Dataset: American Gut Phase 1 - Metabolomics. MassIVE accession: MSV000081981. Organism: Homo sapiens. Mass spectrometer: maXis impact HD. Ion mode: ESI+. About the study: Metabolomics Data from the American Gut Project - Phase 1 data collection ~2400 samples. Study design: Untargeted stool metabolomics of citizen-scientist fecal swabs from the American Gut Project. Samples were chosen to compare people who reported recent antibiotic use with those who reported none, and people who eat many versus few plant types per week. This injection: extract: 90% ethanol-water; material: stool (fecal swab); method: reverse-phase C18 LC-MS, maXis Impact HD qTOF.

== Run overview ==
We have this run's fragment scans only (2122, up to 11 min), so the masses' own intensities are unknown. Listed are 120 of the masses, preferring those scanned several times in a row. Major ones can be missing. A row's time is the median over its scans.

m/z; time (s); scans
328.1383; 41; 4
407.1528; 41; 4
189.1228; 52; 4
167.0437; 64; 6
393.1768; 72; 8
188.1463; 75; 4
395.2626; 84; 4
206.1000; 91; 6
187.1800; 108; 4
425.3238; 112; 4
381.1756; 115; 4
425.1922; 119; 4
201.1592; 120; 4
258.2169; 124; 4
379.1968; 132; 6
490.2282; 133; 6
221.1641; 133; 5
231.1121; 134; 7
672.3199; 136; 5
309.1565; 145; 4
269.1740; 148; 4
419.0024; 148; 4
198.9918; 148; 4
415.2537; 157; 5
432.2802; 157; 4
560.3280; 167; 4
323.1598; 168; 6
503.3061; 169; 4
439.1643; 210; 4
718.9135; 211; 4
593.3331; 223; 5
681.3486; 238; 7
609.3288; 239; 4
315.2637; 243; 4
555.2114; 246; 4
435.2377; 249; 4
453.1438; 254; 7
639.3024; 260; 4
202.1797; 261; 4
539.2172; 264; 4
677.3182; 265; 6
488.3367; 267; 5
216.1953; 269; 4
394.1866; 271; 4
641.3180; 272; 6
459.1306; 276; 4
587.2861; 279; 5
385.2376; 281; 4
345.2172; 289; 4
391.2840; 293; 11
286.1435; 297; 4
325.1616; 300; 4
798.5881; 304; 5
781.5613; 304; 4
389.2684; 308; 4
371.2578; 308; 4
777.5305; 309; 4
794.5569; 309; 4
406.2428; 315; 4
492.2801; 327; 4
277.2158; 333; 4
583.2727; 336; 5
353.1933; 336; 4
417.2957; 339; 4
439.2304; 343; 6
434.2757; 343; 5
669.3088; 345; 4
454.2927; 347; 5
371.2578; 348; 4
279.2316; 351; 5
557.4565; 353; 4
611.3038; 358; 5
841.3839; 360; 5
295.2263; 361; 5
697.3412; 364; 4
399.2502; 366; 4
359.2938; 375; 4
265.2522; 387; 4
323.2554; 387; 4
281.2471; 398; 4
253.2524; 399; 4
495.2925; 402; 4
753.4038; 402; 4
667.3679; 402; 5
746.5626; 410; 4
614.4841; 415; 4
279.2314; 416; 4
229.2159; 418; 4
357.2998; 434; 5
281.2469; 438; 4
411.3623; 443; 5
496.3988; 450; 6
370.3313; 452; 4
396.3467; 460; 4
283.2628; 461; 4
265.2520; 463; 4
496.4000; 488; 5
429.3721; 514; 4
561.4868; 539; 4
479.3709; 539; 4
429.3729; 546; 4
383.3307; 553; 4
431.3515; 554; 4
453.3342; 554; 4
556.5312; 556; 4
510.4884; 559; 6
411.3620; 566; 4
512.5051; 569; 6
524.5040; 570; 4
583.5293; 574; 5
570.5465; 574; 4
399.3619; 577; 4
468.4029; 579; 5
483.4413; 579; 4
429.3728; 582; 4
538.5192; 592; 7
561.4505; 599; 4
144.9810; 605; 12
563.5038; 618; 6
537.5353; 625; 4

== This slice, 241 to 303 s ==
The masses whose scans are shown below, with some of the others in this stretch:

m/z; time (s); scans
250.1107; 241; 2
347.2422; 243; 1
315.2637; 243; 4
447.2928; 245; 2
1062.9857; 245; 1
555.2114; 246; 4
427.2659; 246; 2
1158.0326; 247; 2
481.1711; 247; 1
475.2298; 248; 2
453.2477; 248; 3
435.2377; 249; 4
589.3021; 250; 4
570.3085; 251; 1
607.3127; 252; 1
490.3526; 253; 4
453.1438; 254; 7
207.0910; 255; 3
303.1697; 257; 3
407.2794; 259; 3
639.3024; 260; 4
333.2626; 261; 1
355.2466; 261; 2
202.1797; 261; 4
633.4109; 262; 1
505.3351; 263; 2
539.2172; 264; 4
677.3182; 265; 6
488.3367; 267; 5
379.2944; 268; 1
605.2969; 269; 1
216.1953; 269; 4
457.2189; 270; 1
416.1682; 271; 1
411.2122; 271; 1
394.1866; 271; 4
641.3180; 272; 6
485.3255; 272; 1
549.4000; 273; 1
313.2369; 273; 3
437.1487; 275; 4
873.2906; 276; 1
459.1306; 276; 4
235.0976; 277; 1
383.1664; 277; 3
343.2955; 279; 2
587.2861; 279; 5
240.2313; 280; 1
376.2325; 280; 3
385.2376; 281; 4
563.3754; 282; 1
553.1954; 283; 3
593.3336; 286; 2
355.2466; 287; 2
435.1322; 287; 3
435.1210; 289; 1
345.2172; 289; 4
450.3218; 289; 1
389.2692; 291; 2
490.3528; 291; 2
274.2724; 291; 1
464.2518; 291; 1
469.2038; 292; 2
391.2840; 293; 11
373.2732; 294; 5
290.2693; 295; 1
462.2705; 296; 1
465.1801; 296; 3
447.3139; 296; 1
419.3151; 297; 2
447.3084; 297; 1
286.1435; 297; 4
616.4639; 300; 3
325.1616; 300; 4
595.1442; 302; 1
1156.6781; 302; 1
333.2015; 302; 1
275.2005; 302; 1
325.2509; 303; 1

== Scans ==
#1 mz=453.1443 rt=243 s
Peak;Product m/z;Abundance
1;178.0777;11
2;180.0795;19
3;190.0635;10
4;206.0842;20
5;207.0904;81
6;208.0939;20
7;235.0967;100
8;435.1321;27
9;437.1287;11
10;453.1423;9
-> Ion C22H22ClN6O3+, likely [M+H]+ of C22H21ClN6O3; structure open.
Peak formulas, by exact mass: 178.0777 C14H10+• | 180.0795 C13H10N+ | 207.0904 C14H11N2+ | 235.0967 C14H11N4+ | 435.1321 C22H20ClN6O2+ (loss of H2O) | 453.1423 C22H22ClN6O3+ precursor
Ranked candidates for C22H21ClN6O3 [M+H]+: 9% CC(O)CCc1nc(Cl)c(C(=O)O)n1Cc1ccc(-c2ccccc2-c2nn[nH]n2)cc1 (in silico) | 3% CCCC(O)c1nc(Cl)c(C(=O)O)n1Cc1ccc(-c2ccccc2-c2nn[nH]n2)cc1 (in silico) | 88% other

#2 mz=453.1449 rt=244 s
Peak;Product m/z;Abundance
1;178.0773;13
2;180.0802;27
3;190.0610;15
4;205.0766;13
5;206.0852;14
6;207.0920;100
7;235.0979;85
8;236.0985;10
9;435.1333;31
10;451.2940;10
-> Ion C22H22ClN6O3+, likely [M+H]+ of C22H21ClN6O3; structure open.
Peak formulas, by exact mass: 178.0773 C14H10+• | 180.0802 C13H10N+ | 206.0852 C13H15Cl+• | 435.1333 C22H20ClN6O2+ (loss of H2O)
Ranked candidates for C22H21ClN6O3 [M+H]+: 9% CC(O)CCc1nc(Cl)c(C(=O)O)n1Cc1ccc(-c2ccccc2-c2nn[nH]n2)cc1 (in silico) | 3% CCCC(O)c1nc(Cl)c(C(=O)O)n1Cc1ccc(-c2ccccc2-c2nn[nH]n2)cc1 (in silico) | 88% other

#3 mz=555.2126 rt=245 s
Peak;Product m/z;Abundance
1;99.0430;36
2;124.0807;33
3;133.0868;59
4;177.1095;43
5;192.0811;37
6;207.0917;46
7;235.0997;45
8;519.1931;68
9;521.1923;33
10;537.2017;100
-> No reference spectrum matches. No formula scored well. Losses from the precursor: H2O to 537.2017, 2 H2O to 519.1931.

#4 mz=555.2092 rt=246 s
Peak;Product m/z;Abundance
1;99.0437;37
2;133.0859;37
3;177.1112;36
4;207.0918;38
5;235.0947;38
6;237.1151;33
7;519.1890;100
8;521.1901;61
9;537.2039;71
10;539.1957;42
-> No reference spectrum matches. No formula scored well. Losses from the precursor: 2 H2O to 519.1890. By mass alone: 133.0859 C6H13O3+.

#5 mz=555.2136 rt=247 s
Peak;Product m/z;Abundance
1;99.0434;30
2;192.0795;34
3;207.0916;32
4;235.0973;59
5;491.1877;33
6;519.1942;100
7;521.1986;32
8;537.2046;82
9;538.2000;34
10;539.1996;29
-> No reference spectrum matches. No formula scored well. Losses from the precursor: H2O to 537.2046, 2 H2O to 519.1942.

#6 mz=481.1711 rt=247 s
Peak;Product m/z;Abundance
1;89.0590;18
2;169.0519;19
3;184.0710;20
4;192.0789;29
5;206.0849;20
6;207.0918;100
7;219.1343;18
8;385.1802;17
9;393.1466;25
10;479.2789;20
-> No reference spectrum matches. No formula scored well. By mass alone: 89.0590 C4H9O2+.

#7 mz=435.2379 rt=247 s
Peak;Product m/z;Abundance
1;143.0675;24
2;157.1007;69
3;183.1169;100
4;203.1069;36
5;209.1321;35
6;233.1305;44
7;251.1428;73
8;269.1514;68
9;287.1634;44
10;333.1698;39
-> Ion C24H35O7+, likely [M+H]+ of C24H34O7; structure open.
Peak formulas, by exact mass: 157.1007 C12H13+ | 183.1169 C14H15+ | 203.1069 C13H15O2+ | 209.1321 C16H17+ | 233.1305 C18H17+ | 269.1514 C18H21O2+ | 287.1634 C18H23O3+ | 333.1698 C19H25O5+
Ranked candidates: 13% CCC(C)C(=O)OC1CC(C(=O)O)C=C2C=CC(C)C(CCC(O)CC(O)CC(=O)O)C21 as [M+H-H2O]+ | 8% CCC(C)C(=O)OC1CC(C(=O)O)C=C2C=CC(C)C(CCC3CC(O)CC(=O)O3)C21 as [M+H]+ (in silico) | 79% other

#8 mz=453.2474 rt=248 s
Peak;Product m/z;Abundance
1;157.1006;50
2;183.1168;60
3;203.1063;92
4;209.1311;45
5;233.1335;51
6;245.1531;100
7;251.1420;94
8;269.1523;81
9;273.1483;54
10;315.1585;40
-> Ion C24H37O8+, likely [M+H]+ of C24H36O8; structure open.
Peak formulas, by exact mass: 157.1006 C12H13+ | 183.1168 C14H15+ | 203.1063 C13H15O2+ | 209.1311 C16H17+ | 245.1531 C16H21O2+ | 273.1483 C17H21O3+
Ranked candidates for C24H36O8 [M+H]+: 44% CCC(C)C(=O)OC1CC(C(=O)O)C=C2C=CC(C)C(CCC(O)CC(O)CC(=O)O)C21 | 4% CCC(C)C(=O)OC1(O)C2C(=CC(C)C1(O)O)C=CC(C)C2CCC1CC(O)CC(=O)O1 | 52% other

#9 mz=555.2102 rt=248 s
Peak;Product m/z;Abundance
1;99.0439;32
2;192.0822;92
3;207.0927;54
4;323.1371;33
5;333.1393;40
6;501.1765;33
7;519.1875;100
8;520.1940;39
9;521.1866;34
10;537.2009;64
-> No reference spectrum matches. No formula scored well. Losses from the precursor: H2O to 537.2009, 2 H2O to 519.1875, 3 H2O to 501.1765.

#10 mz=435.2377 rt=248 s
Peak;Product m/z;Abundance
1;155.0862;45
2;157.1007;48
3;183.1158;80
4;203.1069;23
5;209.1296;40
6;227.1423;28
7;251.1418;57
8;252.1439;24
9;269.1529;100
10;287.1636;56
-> Appears at about the same time as scan 8, and together they fit one molecule, C24H36O8, as [M+H]+ there and [M+H-H2O]+ here. The ion is then C24H35O7+.
Peak formulas, by exact mass: 155.0862 C12H11+ | 157.1007 C12H13+ | 183.1158 C14H15+ | 203.1069 C13H15O2+ | 227.1423 C16H19O+ | 269.1529 C18H21O2+ | 287.1636 C18H23O3+
Ranked candidates: 13% CCC(C)C(=O)OC1CC(C(=O)O)C=C2C=CC(C)C(CCC(O)CC(O)CC(=O)O)C21 as [M+H-H2O]+ | 8% CCC(C)C(=O)OC1CC(C(=O)O)C=C2C=CC(C)C(CCC3CC(O)CC(=O)O3)C21 as [M+H]+ (in silico) | 79% other

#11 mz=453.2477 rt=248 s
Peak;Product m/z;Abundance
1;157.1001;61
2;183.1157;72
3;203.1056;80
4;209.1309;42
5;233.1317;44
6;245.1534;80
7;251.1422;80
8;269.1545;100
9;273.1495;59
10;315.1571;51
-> Ion C24H37O8+, likely [M+H]+ of C24H36O8; structure open.
Peak formulas, by exact mass: 157.1001 C12H13+ | 183.1157 C14H15+ | 203.1056 C13H15O2+ | 209.1309 C16H17+ | 233.1317 C18H17+ | 245.1534 C16H21O2+ | 273.1495 C17H21O3+
Ranked candidates for C24H36O8 [M+H]+: 44% CCC(C)C(=O)OC1CC(C(=O)O)C=C2C=CC(C)C(CCC(O)CC(O)CC(=O)O)C21 | 4% CCC(C)C(=O)OC1(O)C2C(=CC(C)C1(O)O)C=CC(C)C2CCC1CC(O)CC(=O)O1 | 52% other

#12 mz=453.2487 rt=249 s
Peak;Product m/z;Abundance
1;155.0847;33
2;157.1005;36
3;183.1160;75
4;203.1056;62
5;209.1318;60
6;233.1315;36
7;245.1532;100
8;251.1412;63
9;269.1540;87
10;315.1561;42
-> Ion C24H37O8+, likely [M+H]+ of C24H36O8; structure open.
Peak formulas, by exact mass: 155.0847 C12H11+ | 157.1005 C12H13+ | 183.1160 C14H15+ | 203.1056 C13H15O2+ | 209.1318 C16H17+ | 233.1315 C18H17+ | 245.1532 C16H21O2+
Ranked candidates for C24H36O8 [M+H]+: 44% CCC(C)C(=O)OC1CC(C(=O)O)C=C2C=CC(C)C(CCC(O)CC(O)CC(=O)O)C21 | 4% CCC(C)C(=O)OC1(O)C2C(=CC(C)C1(O)O)C=CC(C)C2CCC1CC(O)CC(=O)O1 | 52% other

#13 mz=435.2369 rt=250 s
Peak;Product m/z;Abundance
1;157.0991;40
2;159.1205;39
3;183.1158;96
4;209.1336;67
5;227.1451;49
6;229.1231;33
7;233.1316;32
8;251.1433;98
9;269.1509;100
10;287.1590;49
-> Comes out with scan 8, and together they fit one molecule, C24H36O8, as [M+H]+ there and [M+H-H2O]+ here. Without that clue: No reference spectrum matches. No formula scored well.

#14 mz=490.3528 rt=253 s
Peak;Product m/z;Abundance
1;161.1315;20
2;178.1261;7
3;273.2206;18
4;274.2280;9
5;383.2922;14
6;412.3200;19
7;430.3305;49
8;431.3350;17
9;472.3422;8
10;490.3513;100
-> Ion C29H48NO5+, likely [M+H]+ of C29H47NO5; structure open. Likely class: Steroids and steroid derivatives.
Peak formulas, by exact mass: 161.1315 C12H17+ | 273.2206 C19H29O+ | 274.2280 C19H30O+• | 383.2922 C26H39O2+ | 412.3200 C27H42NO2+ (loss of C2H6O3) | 430.3305 C27H44NO3+ (loss of C2H4O2) | 472.3422 C29H46NO4+ (loss of H2O) | 490.3513 C29H48NO5+ precursor
Ranked candidates for C29H47NO5 [M+H]+: 15% CC(=O)OC1CC(CO)CNC12OC1CC3C4CCC5CC(O)CCC5(C)C4CCC3(C)C1C2C (in silico) | 3% CC(=O)OC1CCC2(C)C(CCC3C2CCC2(C)C3CC3OC4(NCC(CO)CC4O)C(C)C32)C1 (in silico) | 82% other

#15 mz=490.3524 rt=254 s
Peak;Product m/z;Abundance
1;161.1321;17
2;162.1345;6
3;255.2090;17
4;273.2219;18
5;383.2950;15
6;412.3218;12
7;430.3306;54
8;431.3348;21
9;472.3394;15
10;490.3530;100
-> Ion C29H48NO5+, likely [M+H]+ of C29H47NO5; structure open. Likely class: Steroids and steroid derivatives.
Peak formulas, by exact mass: 161.1321 C12H17+ | 255.2090 C19H27+ | 273.2219 C19H29O+ | 383.2950 C26H39O2+ | 412.3218 C27H42NO2+ (loss of C2H6O3) | 430.3306 C27H44NO3+ (loss of C2H4O2) | 472.3394 C29H46NO4+ (loss of H2O) | 490.3530 C29H48NO5+ precursor
Ranked candidates for C29H47NO5 [M+H]+: 15% CC(=O)OC1CC(CO)CNC12OC1CC3C4CCC5CC(O)CCC5(C)C4CCC3(C)C1C2C (in silico) | 3% CC(=O)OC1CCC2(C)C(CCC3C2CCC2(C)C3CC3OC4(NCC(CO)CC4O)C(C)C32)C1 (in silico) | 82% other

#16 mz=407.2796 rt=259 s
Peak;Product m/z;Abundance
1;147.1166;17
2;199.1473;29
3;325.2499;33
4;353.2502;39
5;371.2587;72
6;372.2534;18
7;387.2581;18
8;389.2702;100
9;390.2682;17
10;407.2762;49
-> Ion formula C24H39O5+; adduct and structure open.
Peak formulas, by exact mass: 147.1166 C11H15+ | 199.1473 C15H19+ | 325.2499 C23H33O+ | 371.2587 C24H35O3+ (loss of 2 H2O) | 389.2702 C24H37O4+ (loss of H2O) | 407.2762 C24H39O5+ precursor

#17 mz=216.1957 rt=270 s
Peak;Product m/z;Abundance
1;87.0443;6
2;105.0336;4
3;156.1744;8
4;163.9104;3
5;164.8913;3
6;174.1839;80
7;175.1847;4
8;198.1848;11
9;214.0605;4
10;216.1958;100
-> Ion C12H26NO2+, likely [M+H]+ of C12H25NO2; structure open. Likely class: Carboxylic acids and derivatives.
Peak formulas, by exact mass: 87.0443 C4H7O2+ | 156.1744 C10H22N+ (loss of C2H4O2) | 174.1839 C10H24NO+ (loss of C2H2O) | 198.1848 C12H24NO+ (loss of H2O) | 216.1958 C12H26NO2+ precursor
Ranked candidates for C12H25NO2 [M+H]+: 20% CCCCCCCCN(CCO)C(C)=O (in silico) | 80% other

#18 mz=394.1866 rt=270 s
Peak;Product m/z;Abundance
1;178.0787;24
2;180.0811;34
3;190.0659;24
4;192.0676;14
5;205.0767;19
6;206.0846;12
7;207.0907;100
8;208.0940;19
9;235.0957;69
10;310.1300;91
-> Ion C21H24N5O3+, likely [M+H]+ of C21H23N5O3; structure open.
Peak formulas, by exact mass: 180.0811 C13H10N+ | 192.0676 C13H8N2+• | 205.0767 C14H9N2+ | 206.0846 C14H10N2+• | 207.0907 C14H11N2+ | 235.0957 C14H11N4+ | 310.1300 C16H16N5O2+ (loss of C5H8O)
Ranked candidates for C21H23N5O3 [M+H]+: 49% CCCCC(=O)N(CC(=O)O)Cc1ccc(-c2ccccc2-c2nn[nH]n2)cc1 | 4% CCCCC(=O)OCC(=O)NCc1ccc(-c2ccccc2-c2nn[nH]n2)cc1 | 47% other

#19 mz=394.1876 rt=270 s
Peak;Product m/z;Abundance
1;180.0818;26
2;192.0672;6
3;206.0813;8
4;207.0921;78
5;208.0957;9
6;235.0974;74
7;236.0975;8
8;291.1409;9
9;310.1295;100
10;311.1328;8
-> Ion C21H24N5O3+, likely [M+H]+ of C21H23N5O3; structure open.
Peak formulas, by exact mass: 206.0813 C11H12NO3+ | 207.0921 C14H11N2+ | 235.0974 C14H11N4+ | 310.1295 C16H16N5O2+ (loss of C5H8O)
Ranked candidates for C21H23N5O3 [M+H]+: 49% CCCCC(=O)N(CC(=O)O)Cc1ccc(-c2ccccc2-c2nn[nH]n2)cc1 | 4% CCCCC(=O)OCC(=O)NCc1ccc(-c2ccccc2-c2nn[nH]n2)cc1 | 47% other

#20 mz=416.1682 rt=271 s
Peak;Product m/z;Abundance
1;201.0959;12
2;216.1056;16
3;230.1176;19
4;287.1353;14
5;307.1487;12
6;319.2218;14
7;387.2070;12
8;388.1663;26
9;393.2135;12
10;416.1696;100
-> Appears at about the same time as scan 18, and together they fit one molecule, C21H23N5O3, as [M+H]+ there and [M+Na]+ here. That would make the ion C21H23N5NaO3+.

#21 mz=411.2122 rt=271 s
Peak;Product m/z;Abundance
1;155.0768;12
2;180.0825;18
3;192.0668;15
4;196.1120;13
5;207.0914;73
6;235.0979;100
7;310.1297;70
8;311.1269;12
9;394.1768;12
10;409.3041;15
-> Comes out with scan 18, and the two masses fit one molecule, C21H23N5O3, as [M+H]+ there and [M+NH4]+ here. The ion is then C21H27N6O3+.
Peak formulas, by exact mass: 192.0668 C13H8N2+• | 196.1120 C14H14N+ | 207.0914 C14H11N2+ | 235.0979 C14H11N4+ | 310.1297 C16H16N5O2+ | 311.1269 C20H15N4+

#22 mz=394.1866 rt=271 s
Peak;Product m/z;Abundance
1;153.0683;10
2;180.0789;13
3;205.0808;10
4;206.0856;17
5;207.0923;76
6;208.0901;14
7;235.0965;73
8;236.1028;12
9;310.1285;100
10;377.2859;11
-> Ion C21H24N5O3+, likely [M+H]+ of C21H23N5O3; structure open.
Peak formulas, by exact mass: 153.0683 C12H9+ | 180.0789 C13H10N+ | 207.0923 C14H11N2+ | 235.0965 C14H11N4+ | 236.1028 C11H14N3O3+ | 310.1285 C16H16N5O2+ (loss of C5H8O)
Ranked candidates for C21H23N5O3 [M+H]+: 49% CCCCC(=O)N(CC(=O)O)Cc1ccc(-c2ccccc2-c2nn[nH]n2)cc1 | 4% CCCCC(=O)OCC(=O)NCc1ccc(-c2ccccc2-c2nn[nH]n2)cc1 | 47% other

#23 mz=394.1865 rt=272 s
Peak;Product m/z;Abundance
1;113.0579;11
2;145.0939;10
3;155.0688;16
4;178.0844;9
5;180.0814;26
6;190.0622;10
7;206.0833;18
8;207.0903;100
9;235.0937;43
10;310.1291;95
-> Ion formula probably C21H24N5O3+.
Peak formulas, by exact mass: 180.0814 C13H10N+ | 206.0833 C14H10N2+• | 207.0903 C14H11N2+ | 235.0937 C11H13N3O3+• | 310.1291 C16H16N5O2+ (loss of C5H8O)
Ranked candidates for C21H23N5O3 [M+H]+: 31% CCCCC(=O)N(CC(=O)O)Cc1ccc(-c2ccccc2-c2nn[nH]n2)cc1 | 5% CCCC(=O)N(Cc1ccc(-c2ccccc2)c(-c2nn[nH]n2)c1)C(C)C(=O)O | 64% other

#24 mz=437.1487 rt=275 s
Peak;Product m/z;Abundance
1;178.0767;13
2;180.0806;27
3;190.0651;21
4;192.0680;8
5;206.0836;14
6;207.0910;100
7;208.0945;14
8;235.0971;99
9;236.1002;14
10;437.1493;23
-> Level 2: Losartan carboxylic acid | C22H21ClN6O2 | [M+H]+ | CCCCc1nc(Cl)c(C(=O)O)n1Cc1ccc(-c2ccccc2-c2nn[nH]n2)cc1. Compound class: Benzenoids / Benzene and substituted derivatives.
Peak formulas, by exact mass: 178.0767 C14H10+• | 180.0806 C13H10N+ | 190.0651 C14H8N+ | 207.0910 C14H11N2+ | 235.0971 C14H11N4+ | 437.1493 C22H22ClN6O2+ precursor

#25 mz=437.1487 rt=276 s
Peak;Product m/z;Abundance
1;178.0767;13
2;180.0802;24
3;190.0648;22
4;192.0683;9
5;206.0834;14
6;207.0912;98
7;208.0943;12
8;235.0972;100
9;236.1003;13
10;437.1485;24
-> Neutral formula C22H21ClN6O2 ([M+H]+); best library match Losartan carboxylic acid, SMILES CCCCc1nc(Cl)c(C(=O)O)n1Cc1ccc(-c2ccccc2-c2nn[nH]n2)cc1. Compound class: Benzenoids > Benzene and substituted derivatives.
Peak formulas, by exact mass: 178.0767 C14H10+• | 180.0802 C13H10N+ | 190.0648 C14H8N+ | 206.0834 C14H10N2+• | 207.0912 C14H11N2+ | 235.0972 C14H11N4+ | 437.1485 C22H22ClN6O2+ precursor

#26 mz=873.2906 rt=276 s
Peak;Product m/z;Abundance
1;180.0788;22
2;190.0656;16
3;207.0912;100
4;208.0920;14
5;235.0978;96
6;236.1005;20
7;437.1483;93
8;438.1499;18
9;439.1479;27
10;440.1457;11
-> Comes out with scan 24, and the two masses fit one molecule, C22H21ClN6O2, as [M+H]+ there and [2M+H]+ here. That would make the ion C44H43Cl2N12O4+.
Peak formulas, by exact mass: 180.0788 C7H15ClNO2+ | 190.0656 C14H8N+ | 207.0912 C14H11N2+

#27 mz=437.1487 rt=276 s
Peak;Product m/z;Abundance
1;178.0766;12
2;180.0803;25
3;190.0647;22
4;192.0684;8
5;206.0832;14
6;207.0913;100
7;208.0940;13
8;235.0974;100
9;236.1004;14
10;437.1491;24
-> [M+H]+ of Losartan carboxylic acid (C22H21ClN6O2); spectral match. CCCCc1nc(Cl)c(C(=O)O)n1Cc1ccc(-c2ccccc2-c2nn[nH]n2)cc1. Belongs to Benzenoids > Benzene and substituted derivatives.
Peak formulas, by exact mass: 178.0766 C14H10+• | 180.0803 C13H10N+ | 190.0647 C14H8N+ | 206.0832 C14H10N2+• | 207.0913 C14H11N2+ | 437.1491 C22H22ClN6O2+ precursor

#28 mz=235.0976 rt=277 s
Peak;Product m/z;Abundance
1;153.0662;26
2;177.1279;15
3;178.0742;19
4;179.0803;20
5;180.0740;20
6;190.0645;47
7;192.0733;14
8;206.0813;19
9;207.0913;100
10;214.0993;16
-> Ion C14H11N4+, likely [M+H]+ of C14H10N4; structure open. Some main peaks are unassigned, so the spectrum may be mixed.

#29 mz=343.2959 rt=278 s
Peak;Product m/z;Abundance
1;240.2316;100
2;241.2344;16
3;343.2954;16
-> Ion formula C19H39N2O3+; adduct and structure open. Likely class: Carboxylic acids and derivatives.
Peak formulas, by exact mass: 240.2316 C15H30NO+ | 343.2954 C19H39N2O3+ precursor

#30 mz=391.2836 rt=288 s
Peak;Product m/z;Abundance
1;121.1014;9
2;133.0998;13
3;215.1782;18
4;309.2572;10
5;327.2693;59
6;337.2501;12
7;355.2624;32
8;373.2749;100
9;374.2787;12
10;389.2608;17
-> Ion formula C24H39O4+; adduct and structure open. Likely class: Steroids and steroid derivatives.
Peak formulas, by exact mass: 121.1014 C9H13+ | 133.0998 C10H13+ | 215.1782 C16H23+ | 309.2572 C23H33+ | 327.2693 C23H35O+ (loss of CH2O2 + H2O) | 337.2501 C24H33O+ (loss of 3 H2O) | 355.2624 C24H35O2+ (loss of 2 H2O) | 373.2749 C24H37O3+ (loss of H2O)

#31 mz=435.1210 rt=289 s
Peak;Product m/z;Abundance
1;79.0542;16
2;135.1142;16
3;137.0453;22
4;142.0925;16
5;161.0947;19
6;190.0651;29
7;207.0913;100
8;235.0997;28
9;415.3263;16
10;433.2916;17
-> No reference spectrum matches. No formula scored well. By mass alone: 79.0542 C6H7+.

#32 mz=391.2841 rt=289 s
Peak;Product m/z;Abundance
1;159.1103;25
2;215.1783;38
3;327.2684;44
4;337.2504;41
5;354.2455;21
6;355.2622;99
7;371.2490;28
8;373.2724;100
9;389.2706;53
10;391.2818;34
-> Ion formula C24H39O4+; adduct and structure open. Likely class: Steroids and steroid derivatives.
Peak formulas, by exact mass: 215.1783 C16H23+ | 327.2684 C23H35O+ (loss of CH2O2 + H2O) | 337.2504 C24H33O+ (loss of 3 H2O) | 355.2622 C24H35O2+ (loss of 2 H2O) | 373.2724 C24H37O3+ (loss of H2O) | 391.2818 C24H39O4+ precursor

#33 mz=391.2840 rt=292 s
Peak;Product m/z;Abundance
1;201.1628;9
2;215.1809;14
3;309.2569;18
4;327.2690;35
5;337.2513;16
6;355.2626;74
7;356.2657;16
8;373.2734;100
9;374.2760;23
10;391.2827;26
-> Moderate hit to 12-Ketolithocholic acid, CC(CCC(=O)O)C1CCC2C3CCC4CC(O)CCC4(C)C3CC(=O)C12C; C24H38O4 as [M+H]+. The formula is firmer than the structure. Belongs to Steroids and steroid derivatives.
Peak formulas, by exact mass: 201.1628 C15H21+ | 309.2569 C23H33+ | 327.2690 C23H35O+ (loss of CH2O2 + H2O) | 337.2513 C24H33O+ (loss of 3 H2O) | 355.2626 C24H35O2+ (loss of 2 H2O) | 373.2734 C24H37O3+ (loss of H2O) | 391.2827 C24H39O4+ precursor

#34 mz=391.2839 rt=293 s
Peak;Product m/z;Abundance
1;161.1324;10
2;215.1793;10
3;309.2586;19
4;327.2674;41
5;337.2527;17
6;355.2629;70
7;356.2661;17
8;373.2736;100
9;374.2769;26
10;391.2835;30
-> Ion formula C24H39O4+; adduct and structure open. Likely class: Steroids and steroid derivatives.
Peak formulas, by exact mass: 161.1324 C12H17+ | 215.1793 C16H23+ | 309.2586 C23H33+ | 327.2674 C23H35O+ (loss of CH2O2 + H2O) | 337.2527 C24H33O+ (loss of 3 H2O) | 355.2629 C24H35O2+ (loss of 2 H2O) | 373.2736 C24H37O3+ (loss of H2O) | 391.2835 C24H39O4+ precursor

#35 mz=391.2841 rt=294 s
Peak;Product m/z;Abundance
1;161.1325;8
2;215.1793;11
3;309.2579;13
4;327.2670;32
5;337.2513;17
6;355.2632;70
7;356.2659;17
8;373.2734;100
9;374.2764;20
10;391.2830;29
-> C24H38O4, [M+H]+: 12-Ketolithocholic acid or an isomer (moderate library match). CC(CCC(=O)O)C1CCC2C3CCC4CC(O)CCC4(C)C3CC(=O)C12C. (Lipids and lipid-like molecules > Steroids and steroid derivatives).
Peak formulas, by exact mass: 161.1325 C12H17+ | 215.1793 C16H23+ | 309.2579 C23H33+ | 327.2670 C23H35O+ (loss of CH2O2 + H2O) | 337.2513 C24H33O+ (loss of 3 H2O) | 355.2632 C24H35O2+ (loss of 2 H2O) | 373.2734 C24H37O3+ (loss of H2O) | 391.2830 C24H39O4+ precursor

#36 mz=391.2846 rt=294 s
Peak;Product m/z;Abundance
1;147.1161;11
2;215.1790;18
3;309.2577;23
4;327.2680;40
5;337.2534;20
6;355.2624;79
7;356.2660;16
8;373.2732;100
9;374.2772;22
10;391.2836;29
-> Tentative: 12-Ketolithocholic acid (C24H38O4, [M+H]+), CC(CCC(=O)O)C1CCC2C3CCC4CC(O)CCC4(C)C3CC(=O)C12C, or a close isomer. Belongs to Lipids and lipid-like molecules > Steroids and steroid derivatives.
Peak formulas, by exact mass: 147.1161 C11H15+ | 215.1790 C16H23+ | 309.2577 C23H33+ | 327.2680 C23H35O+ (loss of CH2O2 + H2O) | 337.2534 C24H33O+ (loss of 3 H2O) | 355.2624 C24H35O2+ (loss of 2 H2O) | 373.2732 C24H37O3+ (loss of H2O) | 391.2836 C24H39O4+ precursor

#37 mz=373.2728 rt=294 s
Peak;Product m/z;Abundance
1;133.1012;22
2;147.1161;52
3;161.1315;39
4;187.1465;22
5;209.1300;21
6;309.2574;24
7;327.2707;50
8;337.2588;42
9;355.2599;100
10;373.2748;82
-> Comes out with scan 33, and the two masses fit one molecule, C24H38O4, as [M+H]+ there and [M+H-H2O]+ here. The ion is then C24H37O3+.
Peak formulas, by exact mass: 133.1012 C10H13+ | 147.1161 C11H15+ | 161.1315 C12H17+ | 187.1465 C14H19+ | 309.2574 C23H33+ (loss of CH2O2 + H2O) | 355.2599 C24H35O2+ (loss of H2O) | 373.2748 C24H37O3+ precursor

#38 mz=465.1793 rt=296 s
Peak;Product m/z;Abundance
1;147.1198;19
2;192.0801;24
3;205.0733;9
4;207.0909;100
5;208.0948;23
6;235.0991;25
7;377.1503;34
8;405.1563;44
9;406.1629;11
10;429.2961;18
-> Likely CCCCc1nc(Cl)c(COC(C)=O)n1Cc1ccc(-c2ccccc2-c2nn[nH]n2)cc1 (C24H25ClN6O2, [M+H]+). Likely class: Azoles.
Peak formulas, by exact mass: 192.0801 C14H10N+ | 205.0733 C8H14ClN2O2+ | 207.0909 C14H11N2+ | 235.0991 C13H16ClN2+ | 377.1503 C22H22ClN4+ (loss of C2H4N2O2) | 405.1563 C22H22ClN6+ (loss of C2H4O2) | 406.1629 C22H23ClN6+•
Ranked candidates for C24H25ClN6O2 [M+H]+: 84% CCCCc1nc(Cl)c(COC(C)=O)n1Cc1ccc(-c2ccccc2-c2nn[nH]n2)cc1 | 16% other

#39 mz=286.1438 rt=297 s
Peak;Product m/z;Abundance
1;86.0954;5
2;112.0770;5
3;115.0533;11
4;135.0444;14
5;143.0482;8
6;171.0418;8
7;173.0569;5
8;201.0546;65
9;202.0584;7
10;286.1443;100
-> Level 3: C17H19NO3 | [M+H]+ | Piperine or isomer | O=C(C=CC=Cc1ccc2c(c1)OCO2)N1CCCCC1. (Alkaloids and derivatives).
Peak formulas, by exact mass: 86.0954 C5H12N+ | 115.0533 C9H7+ | 135.0444 C8H7O2+ | 143.0482 C10H7O+ | 201.0546 C12H9O3+ (loss of C5H11N) | 286.1443 C17H20NO3+ precursor

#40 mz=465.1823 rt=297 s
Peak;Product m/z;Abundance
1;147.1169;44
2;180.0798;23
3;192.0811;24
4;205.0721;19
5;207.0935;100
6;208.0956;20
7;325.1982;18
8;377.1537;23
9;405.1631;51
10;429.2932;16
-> Tentatively CCCCc1nc(Cl)c(COC(C)=O)n1Cc1ccc(-c2ccccc2-c2nn[nH]n2)cc1 (C24H25ClN6O2, [M+H]+).
Peak formulas, by exact mass: 147.1169 C11H15+ | 180.0798 C13H10N+ | 192.0811 C14H10N+ | 207.0935 C13H16Cl+ | 377.1537 C22H22ClN4+ (loss of C2H4N2O2)
Ranked candidates for C24H25ClN6O2 [M+H]+: 60% CCCCc1nc(Cl)c(COC(C)=O)n1Cc1ccc(-c2ccccc2-c2nn[nH]n2)cc1 | 40% other

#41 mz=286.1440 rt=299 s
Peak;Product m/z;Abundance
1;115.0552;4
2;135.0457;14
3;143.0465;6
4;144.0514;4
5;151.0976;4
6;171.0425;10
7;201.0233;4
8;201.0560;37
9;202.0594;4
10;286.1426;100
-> Ion formula C17H20NO3+; adduct and structure open. A better scan would help confirm this.

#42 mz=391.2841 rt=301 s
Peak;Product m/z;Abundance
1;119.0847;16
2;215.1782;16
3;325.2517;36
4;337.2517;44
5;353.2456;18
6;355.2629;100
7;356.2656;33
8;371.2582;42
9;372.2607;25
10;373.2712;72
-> Ion formula C24H39O4+; adduct and structure open. Likely class: Steroids and steroid derivatives.
Peak formulas, by exact mass: 119.0847 C9H11+ | 215.1782 C16H23+ | 325.2517 C23H33O+ | 337.2517 C24H33O+ (loss of 3 H2O) | 355.2629 C24H35O2+ (loss of 2 H2O) | 373.2712 C24H37O3+ (loss of H2O)

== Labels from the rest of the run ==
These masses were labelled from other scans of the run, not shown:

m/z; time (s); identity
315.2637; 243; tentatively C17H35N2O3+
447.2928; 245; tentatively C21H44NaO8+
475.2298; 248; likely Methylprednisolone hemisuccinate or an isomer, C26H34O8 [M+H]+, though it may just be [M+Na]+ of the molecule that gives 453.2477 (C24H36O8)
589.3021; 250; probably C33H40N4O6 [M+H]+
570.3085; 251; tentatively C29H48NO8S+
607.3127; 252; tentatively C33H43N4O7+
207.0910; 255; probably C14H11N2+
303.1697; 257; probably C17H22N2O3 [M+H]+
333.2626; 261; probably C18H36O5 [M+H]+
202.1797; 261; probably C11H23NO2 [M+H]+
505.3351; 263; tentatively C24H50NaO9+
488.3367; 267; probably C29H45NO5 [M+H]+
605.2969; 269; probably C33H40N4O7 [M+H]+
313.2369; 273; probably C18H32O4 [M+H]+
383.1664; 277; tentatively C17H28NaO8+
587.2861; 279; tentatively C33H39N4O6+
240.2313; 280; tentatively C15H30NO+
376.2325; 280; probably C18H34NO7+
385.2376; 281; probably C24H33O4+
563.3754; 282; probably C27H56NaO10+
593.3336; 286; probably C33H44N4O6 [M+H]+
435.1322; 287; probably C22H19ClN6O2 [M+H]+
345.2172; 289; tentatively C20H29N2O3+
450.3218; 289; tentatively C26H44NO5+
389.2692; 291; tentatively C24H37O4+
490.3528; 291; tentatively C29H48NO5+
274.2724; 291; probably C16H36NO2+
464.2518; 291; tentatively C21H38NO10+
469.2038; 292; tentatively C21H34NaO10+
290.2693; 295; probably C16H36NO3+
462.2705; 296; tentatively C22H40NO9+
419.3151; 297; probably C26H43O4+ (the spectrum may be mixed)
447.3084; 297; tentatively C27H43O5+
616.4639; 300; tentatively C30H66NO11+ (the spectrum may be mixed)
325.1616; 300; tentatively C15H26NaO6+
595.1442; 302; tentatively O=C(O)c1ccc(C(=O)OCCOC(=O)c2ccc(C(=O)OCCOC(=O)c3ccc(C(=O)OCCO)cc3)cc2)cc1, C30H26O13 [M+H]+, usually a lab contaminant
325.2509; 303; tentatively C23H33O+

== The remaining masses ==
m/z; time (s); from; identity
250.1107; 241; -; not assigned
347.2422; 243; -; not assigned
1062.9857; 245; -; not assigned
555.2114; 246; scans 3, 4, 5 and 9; not assigned
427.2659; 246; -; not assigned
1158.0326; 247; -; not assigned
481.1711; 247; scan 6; not assigned
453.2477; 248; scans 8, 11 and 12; probably C24H36O8 [M+H]+
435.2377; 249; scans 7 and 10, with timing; probably [M+H-H2O]+ of the molecule that gives 453.2477 (C24H36O8)
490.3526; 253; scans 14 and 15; probably C29H47NO5 [M+H]+
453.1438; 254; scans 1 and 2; probably C22H21ClN6O3 [M+H]+
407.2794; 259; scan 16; C24H39O5+
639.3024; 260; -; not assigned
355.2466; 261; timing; probably [M+Na]+ of the molecule that gives 333.2626 (C18H36O5)
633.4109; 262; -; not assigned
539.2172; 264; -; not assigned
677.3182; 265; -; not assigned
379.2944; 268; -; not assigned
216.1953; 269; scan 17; probably C12H25NO2 [M+H]+
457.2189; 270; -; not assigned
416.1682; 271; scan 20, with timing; probably [M+Na]+ of the molecule that gives 394.1866 (C21H23N5O3)
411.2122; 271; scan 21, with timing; probably [M+NH4]+ of the molecule that gives 394.1866 (C21H23N5O3)
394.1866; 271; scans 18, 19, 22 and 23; probably C21H23N5O3 [M+H]+
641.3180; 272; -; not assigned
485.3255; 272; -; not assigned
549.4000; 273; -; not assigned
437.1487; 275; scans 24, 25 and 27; putatively Losartan carboxylic acid, C22H21ClN6O2 [M+H]+
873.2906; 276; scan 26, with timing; probably [2M+H]+ of the molecule that gives 437.1487 (putatively Losartan carboxylic acid)
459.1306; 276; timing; probably [M+Na]+ of the molecule that gives 437.1487 (putatively Losartan carboxylic acid)
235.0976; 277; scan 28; probably C14H10N4 [M+H]+ (the spectrum may be mixed)
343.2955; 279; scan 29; C19H39N2O3+
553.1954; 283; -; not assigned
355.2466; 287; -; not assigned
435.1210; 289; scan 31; not assigned
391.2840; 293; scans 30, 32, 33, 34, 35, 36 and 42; tentatively 12-Ketolithocholic acid or an isomer, C24H38O4 [M+H]+
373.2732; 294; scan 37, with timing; probably [M+H-H2O]+ of the molecule that gives 391.2840 (tentatively 12-Ketolithocholic acid or an isomer)
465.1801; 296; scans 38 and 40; likely CCCCc1nc(Cl)c(COC(C)=O)n1Cc1ccc(-c2ccccc2-c2nn[nH]n2)cc1, C24H25ClN6O2 [M+H]+
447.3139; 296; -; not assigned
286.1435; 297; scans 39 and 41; tentatively Piperine or an isomer, C17H19NO3 [M+H]+
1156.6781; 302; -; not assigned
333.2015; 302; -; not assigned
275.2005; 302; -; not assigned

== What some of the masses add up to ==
- At 248 s, 2 masses probably come from one molecule, C24H36O8: 453.2477 [M+H]+ and 435.2377 [M+H-H2O]+.
- At 261 s, 2 masses probably come from one molecule, C18H36O5: 333.2626 [M+H]+ and 355.2466 [M+Na]+.
- At 271 s, 3 masses probably come from one molecule, C21H23N5O3: 394.1866 [M+H]+, 416.1682 [M+Na]+ and 411.2122 [M+NH4]+.
- At 275 s, 3 masses probably come from one molecule, putatively Losartan carboxylic acid (C22H21ClN6O2): 437.1487 [M+H]+, 459.1306 [M+Na]+ and 873.2906 [2M+H]+.
- At 293 s, 2 masses probably come from one molecule, tentatively 12-Ketolithocholic acid or an isomer (C24H38O4): 391.2840 [M+H]+ and 373.2732 [M+H-H2O]+.